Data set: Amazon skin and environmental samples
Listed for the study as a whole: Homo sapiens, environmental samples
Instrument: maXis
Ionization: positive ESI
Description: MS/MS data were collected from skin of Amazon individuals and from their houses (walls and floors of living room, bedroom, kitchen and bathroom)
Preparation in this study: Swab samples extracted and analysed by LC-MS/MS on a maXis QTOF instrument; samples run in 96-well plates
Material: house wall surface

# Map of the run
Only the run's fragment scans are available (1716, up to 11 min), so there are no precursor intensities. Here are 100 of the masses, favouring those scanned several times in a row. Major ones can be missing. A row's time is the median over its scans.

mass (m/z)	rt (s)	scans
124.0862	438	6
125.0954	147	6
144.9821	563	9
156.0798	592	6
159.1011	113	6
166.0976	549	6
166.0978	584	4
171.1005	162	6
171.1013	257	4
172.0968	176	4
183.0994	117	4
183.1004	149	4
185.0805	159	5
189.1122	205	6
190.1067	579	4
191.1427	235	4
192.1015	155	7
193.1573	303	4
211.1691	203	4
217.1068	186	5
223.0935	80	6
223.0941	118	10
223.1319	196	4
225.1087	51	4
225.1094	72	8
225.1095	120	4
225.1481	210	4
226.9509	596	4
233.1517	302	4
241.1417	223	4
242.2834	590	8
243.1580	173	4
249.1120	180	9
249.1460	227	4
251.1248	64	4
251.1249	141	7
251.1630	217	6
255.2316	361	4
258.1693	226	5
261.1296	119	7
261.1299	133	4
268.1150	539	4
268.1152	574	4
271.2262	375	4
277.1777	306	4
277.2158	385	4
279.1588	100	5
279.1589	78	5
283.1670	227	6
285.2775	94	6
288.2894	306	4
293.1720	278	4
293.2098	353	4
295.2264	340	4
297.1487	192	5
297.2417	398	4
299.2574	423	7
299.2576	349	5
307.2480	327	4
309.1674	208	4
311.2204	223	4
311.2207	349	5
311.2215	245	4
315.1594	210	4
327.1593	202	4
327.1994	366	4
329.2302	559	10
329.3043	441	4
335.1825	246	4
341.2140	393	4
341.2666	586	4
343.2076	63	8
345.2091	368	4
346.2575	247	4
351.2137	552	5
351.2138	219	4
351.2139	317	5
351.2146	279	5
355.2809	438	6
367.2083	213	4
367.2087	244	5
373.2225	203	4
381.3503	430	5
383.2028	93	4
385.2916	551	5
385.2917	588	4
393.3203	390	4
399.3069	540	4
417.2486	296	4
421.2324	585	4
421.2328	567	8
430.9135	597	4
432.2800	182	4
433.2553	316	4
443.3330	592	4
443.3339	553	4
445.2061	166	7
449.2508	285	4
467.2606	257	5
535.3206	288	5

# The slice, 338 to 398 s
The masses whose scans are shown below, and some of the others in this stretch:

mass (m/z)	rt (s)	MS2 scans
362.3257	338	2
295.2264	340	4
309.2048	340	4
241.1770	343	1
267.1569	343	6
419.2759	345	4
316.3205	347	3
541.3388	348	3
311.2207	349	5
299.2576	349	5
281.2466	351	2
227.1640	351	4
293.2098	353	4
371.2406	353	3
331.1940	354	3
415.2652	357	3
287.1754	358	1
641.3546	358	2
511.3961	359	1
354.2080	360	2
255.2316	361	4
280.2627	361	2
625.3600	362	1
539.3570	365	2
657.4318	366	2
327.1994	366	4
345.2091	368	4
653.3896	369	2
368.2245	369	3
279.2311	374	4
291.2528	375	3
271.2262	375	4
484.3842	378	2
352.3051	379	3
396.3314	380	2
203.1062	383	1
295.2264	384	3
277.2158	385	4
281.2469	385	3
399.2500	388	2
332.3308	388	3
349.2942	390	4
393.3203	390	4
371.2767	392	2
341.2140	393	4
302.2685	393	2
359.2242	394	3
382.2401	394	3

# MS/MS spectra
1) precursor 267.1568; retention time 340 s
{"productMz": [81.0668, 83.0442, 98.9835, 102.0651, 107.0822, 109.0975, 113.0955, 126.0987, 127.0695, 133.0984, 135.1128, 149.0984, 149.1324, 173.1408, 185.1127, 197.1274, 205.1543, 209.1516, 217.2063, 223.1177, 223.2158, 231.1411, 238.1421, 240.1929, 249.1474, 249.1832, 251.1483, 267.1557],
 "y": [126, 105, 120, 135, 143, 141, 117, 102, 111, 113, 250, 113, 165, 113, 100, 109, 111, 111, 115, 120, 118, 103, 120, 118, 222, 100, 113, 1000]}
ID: Best ion formula, uncertain: C13H24NaO4+.

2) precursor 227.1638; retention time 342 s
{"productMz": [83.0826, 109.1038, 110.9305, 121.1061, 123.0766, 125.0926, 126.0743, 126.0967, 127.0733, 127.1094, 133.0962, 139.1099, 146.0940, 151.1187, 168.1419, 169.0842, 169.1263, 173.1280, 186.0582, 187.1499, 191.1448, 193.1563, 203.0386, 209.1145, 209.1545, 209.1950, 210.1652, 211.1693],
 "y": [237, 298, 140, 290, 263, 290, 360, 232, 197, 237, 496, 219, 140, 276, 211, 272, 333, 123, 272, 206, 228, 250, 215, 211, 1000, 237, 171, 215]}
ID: Composition C13H23O3+; not identified further. Much of the strong signal is not assigned to this ion.

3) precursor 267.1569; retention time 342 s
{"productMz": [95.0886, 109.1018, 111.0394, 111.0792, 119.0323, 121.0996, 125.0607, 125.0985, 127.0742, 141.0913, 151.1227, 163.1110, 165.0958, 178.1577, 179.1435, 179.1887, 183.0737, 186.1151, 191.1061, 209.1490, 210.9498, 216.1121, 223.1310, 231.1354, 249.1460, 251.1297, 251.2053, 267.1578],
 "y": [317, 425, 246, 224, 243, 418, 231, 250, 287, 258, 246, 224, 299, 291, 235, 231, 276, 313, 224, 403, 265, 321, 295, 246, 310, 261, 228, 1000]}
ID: Best ion formula, uncertain: C13H24NaO4+. This spectrum alone may not be enough to confirm it.

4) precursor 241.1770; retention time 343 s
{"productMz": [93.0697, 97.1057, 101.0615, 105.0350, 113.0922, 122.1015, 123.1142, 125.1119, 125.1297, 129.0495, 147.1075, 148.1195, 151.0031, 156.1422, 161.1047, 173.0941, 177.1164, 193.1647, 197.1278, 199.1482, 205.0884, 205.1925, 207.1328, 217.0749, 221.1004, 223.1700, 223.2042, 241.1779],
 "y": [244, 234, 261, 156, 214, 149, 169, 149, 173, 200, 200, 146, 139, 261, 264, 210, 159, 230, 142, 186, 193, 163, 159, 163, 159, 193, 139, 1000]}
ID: Best ion formula, uncertain: C12H26NaO3+. This scan alone may not settle the call. Much of the strong signal is not assigned to this ion.

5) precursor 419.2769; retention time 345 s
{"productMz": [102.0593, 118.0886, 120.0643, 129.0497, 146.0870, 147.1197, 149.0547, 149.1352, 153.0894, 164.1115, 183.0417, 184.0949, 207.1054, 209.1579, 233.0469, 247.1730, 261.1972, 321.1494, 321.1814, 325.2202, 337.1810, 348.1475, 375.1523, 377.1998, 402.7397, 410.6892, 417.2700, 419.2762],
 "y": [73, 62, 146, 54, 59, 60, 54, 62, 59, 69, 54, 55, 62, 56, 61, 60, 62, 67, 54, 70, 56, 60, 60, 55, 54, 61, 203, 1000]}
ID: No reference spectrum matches. No formula scored well.

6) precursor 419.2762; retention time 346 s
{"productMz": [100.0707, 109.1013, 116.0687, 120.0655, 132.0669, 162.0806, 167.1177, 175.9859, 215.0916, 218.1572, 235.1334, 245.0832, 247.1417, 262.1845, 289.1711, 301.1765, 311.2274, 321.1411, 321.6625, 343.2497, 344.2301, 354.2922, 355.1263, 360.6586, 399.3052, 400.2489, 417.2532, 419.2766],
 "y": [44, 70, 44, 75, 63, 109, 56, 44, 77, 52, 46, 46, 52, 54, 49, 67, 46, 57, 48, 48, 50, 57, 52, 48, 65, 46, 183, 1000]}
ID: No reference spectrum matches. No formula scored well. Fragments with one fitting formula: 120.0655 C4H10NO3+, 109.1013 C8H13+.

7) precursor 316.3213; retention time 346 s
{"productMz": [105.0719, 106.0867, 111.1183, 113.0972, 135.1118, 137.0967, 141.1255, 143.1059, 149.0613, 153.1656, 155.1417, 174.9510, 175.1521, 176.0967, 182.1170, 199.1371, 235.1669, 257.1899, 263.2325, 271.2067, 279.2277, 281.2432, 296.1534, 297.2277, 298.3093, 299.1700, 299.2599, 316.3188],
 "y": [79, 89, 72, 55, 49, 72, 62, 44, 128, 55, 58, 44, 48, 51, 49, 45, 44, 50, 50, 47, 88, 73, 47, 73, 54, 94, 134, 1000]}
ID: Best ion formula, uncertain: C19H42NO2+.

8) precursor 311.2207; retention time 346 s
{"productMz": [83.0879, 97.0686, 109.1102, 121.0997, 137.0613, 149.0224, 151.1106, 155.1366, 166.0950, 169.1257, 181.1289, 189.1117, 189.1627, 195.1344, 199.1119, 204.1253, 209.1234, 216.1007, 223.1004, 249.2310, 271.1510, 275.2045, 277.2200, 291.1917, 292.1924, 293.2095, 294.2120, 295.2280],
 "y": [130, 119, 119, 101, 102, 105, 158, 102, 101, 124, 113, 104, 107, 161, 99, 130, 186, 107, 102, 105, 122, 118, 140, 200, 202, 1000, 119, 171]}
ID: Composition C18H31O4+; not identified further. This scan alone may not settle the call. Much of the strong signal is not assigned to this ion.

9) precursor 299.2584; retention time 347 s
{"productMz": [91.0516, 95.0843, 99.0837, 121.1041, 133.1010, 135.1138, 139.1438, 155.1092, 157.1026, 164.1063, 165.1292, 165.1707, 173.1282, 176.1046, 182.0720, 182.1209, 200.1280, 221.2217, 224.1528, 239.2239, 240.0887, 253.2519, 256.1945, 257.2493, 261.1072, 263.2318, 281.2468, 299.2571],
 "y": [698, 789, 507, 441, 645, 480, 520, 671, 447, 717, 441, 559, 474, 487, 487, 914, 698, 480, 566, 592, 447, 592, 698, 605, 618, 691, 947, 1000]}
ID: Composition C18H35O3+; not identified further. Much of the strong signal is not assigned to this ion.

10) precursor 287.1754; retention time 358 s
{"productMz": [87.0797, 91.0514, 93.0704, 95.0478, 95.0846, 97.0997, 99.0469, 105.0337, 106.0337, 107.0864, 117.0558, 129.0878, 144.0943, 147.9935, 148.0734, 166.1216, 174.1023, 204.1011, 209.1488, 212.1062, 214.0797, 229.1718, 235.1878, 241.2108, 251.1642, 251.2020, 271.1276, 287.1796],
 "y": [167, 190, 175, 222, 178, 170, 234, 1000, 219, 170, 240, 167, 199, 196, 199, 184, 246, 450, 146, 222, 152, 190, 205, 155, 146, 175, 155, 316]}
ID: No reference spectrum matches. Candidate ion formulas, none certain: C17H23N2O2+ 0.40. Fragments with one fitting formula: 107.0864 C8H11+, 93.0704 C7H9+.

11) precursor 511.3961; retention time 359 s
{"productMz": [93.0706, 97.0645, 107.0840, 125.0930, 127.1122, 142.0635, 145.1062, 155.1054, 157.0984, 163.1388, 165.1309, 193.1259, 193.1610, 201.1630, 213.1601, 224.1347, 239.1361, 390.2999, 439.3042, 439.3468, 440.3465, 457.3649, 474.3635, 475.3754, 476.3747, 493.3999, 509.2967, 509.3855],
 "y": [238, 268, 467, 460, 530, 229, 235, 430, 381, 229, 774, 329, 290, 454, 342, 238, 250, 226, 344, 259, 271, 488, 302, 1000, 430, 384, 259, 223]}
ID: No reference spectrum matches. No formula scored well. Losses from the precursor: 2 H2O to 475.3754, 3 H2O to 457.3649. Fragments with one fitting formula: 127.1122 C8H15O+, 93.0706 C7H9+.

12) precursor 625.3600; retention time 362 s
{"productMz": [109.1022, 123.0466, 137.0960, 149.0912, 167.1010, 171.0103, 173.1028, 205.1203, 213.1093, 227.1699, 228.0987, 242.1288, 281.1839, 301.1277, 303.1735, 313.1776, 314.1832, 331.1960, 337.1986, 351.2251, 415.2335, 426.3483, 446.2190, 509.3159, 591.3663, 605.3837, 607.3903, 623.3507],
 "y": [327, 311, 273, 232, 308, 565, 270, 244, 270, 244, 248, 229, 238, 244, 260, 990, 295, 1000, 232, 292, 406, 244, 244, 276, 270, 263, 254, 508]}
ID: Best ion formula, uncertain: C33H53O11+. This scan alone may not settle the call. Much of the strong signal is not assigned to this ion.

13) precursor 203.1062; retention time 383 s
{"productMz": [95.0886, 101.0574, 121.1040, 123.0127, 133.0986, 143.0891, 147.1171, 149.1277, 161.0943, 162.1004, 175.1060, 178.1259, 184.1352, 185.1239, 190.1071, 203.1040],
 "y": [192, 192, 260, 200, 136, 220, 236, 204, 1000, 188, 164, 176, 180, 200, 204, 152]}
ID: Best ion formula, uncertain: C13H15O2+. Much of the strong signal is not assigned to this ion.

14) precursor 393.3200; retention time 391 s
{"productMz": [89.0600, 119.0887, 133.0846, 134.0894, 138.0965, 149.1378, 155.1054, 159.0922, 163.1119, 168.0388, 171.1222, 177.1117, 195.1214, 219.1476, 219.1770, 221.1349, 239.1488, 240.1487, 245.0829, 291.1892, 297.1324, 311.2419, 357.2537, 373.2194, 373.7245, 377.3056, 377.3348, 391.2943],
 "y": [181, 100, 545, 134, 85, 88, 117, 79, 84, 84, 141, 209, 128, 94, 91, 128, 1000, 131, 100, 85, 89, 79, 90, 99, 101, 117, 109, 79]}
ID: Composition C21H45O6+; not identified further. This scan alone may not settle the call.

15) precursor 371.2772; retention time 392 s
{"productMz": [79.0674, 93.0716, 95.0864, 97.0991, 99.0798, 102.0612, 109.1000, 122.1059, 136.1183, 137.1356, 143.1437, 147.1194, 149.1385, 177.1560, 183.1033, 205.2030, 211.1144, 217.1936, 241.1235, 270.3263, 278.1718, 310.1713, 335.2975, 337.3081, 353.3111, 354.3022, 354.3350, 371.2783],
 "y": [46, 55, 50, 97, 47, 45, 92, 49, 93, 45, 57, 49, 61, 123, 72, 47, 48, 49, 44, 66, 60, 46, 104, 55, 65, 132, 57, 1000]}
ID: Best ion formula, uncertain: C19H40NaO5+. This ion alone may not settle the call.

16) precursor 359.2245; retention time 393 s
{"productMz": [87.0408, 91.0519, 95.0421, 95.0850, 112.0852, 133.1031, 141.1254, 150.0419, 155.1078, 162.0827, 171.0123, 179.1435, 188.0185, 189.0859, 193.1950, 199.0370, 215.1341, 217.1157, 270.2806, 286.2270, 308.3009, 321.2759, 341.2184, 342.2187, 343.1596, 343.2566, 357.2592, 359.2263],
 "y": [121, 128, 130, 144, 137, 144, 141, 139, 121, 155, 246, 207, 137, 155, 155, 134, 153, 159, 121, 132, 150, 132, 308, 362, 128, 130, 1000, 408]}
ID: Best ion formula, uncertain: C22H31O4+. This scan alone may not settle the call. Much of the strong signal is not assigned to this ion.

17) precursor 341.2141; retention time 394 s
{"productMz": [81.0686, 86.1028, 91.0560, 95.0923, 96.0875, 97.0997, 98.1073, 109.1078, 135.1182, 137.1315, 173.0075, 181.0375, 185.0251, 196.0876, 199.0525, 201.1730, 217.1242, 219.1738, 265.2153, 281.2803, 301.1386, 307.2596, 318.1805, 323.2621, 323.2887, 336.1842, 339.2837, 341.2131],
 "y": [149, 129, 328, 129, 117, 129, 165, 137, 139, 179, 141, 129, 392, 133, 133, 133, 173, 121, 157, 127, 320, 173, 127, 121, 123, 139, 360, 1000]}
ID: Best ion formula, uncertain: C22H29O3+. This ion alone may not settle the call. Much of the strong signal is not assigned to this ion.

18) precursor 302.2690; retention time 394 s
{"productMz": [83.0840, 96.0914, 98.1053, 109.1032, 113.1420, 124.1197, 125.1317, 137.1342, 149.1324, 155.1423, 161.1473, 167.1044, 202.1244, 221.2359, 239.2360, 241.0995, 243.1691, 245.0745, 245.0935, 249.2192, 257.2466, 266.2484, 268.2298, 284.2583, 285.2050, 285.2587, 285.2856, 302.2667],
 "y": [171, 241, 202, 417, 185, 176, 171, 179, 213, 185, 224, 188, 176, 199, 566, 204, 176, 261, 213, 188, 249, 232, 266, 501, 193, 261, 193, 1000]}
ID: Best ion formula, uncertain: C17H36NO3+.

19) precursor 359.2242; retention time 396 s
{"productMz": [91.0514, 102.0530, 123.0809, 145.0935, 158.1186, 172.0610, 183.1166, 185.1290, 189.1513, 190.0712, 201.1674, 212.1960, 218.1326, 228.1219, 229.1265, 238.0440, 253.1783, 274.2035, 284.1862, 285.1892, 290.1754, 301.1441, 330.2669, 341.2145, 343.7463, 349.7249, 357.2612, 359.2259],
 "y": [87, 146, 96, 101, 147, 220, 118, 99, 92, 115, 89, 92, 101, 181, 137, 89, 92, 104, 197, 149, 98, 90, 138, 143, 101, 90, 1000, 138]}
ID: Best ion formula, uncertain: C22H31O4+. This scan alone may not settle the call. Much of the strong signal is not assigned to this ion.

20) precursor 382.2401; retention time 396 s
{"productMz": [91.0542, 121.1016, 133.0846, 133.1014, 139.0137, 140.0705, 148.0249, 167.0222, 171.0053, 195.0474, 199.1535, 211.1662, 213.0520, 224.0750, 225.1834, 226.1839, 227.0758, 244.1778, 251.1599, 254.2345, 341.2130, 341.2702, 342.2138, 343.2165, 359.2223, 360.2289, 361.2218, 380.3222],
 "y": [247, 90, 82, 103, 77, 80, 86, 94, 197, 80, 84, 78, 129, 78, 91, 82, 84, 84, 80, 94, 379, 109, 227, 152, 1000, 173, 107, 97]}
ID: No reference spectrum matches. No formula scored well. Fragments with one fitting formula: 139.0137 C5H3N2O3+, 133.1014 C10H13+, 121.1016 C9H13+, 91.0542 C7H7+.

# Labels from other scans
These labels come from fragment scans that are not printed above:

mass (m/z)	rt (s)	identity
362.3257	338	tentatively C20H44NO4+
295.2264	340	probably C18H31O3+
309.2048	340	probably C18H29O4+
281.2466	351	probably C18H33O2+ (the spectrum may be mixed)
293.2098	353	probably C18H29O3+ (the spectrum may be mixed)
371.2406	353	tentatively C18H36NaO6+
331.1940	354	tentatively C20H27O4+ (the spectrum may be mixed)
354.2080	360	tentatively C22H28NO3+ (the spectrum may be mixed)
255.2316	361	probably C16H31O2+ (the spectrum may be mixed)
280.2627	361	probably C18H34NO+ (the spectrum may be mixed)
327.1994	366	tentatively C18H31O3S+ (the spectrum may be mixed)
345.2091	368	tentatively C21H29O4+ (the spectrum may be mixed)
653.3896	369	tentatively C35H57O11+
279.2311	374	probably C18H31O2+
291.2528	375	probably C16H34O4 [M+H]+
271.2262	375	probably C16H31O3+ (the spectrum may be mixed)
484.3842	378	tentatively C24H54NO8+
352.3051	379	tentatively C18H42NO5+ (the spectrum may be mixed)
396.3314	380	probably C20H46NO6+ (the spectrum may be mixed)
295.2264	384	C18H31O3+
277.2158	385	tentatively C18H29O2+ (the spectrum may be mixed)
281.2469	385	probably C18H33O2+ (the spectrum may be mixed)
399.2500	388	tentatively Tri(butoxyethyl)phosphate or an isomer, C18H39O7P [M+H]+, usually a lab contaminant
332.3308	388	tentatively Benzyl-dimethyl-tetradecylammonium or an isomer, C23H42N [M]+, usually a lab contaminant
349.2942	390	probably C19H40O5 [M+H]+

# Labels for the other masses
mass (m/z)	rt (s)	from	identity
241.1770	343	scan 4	tentatively C12H26NaO3+ (the spectrum may be mixed)
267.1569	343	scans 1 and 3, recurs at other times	tentatively C13H24NaO4+ (perhaps background, or a peak's tail)
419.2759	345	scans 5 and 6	no label
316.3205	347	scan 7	tentatively C19H42NO2+
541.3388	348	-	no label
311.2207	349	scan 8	probably C18H31O4+ (the spectrum may be mixed)
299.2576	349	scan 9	probably C18H35O3+ (the spectrum may be mixed)
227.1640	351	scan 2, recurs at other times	probably C13H23O3+ (the spectrum may be mixed) (perhaps background, or a peak's tail)
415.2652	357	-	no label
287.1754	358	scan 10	no label
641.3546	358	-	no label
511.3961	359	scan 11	no label
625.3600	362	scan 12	tentatively C33H53O11+ (the spectrum may be mixed)
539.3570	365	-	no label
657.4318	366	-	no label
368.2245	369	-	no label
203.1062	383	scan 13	tentatively C13H15O2+ (the spectrum may be mixed)
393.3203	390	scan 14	probably C21H45O6+
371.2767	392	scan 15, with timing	probably [M+Na]+ of the molecule that gives 349.2942 (C19H40O5)
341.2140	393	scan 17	tentatively C22H29O3+ (the spectrum may be mixed)
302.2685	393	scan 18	tentatively C17H36NO3+
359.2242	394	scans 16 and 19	tentatively C22H31O4+ (the spectrum may be mixed)
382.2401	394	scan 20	no label

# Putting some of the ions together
- At 390 s, 2 masses probably come from one molecule, C19H40O5: 349.2942 [M+H]+ and 371.2767 [M+Na]+.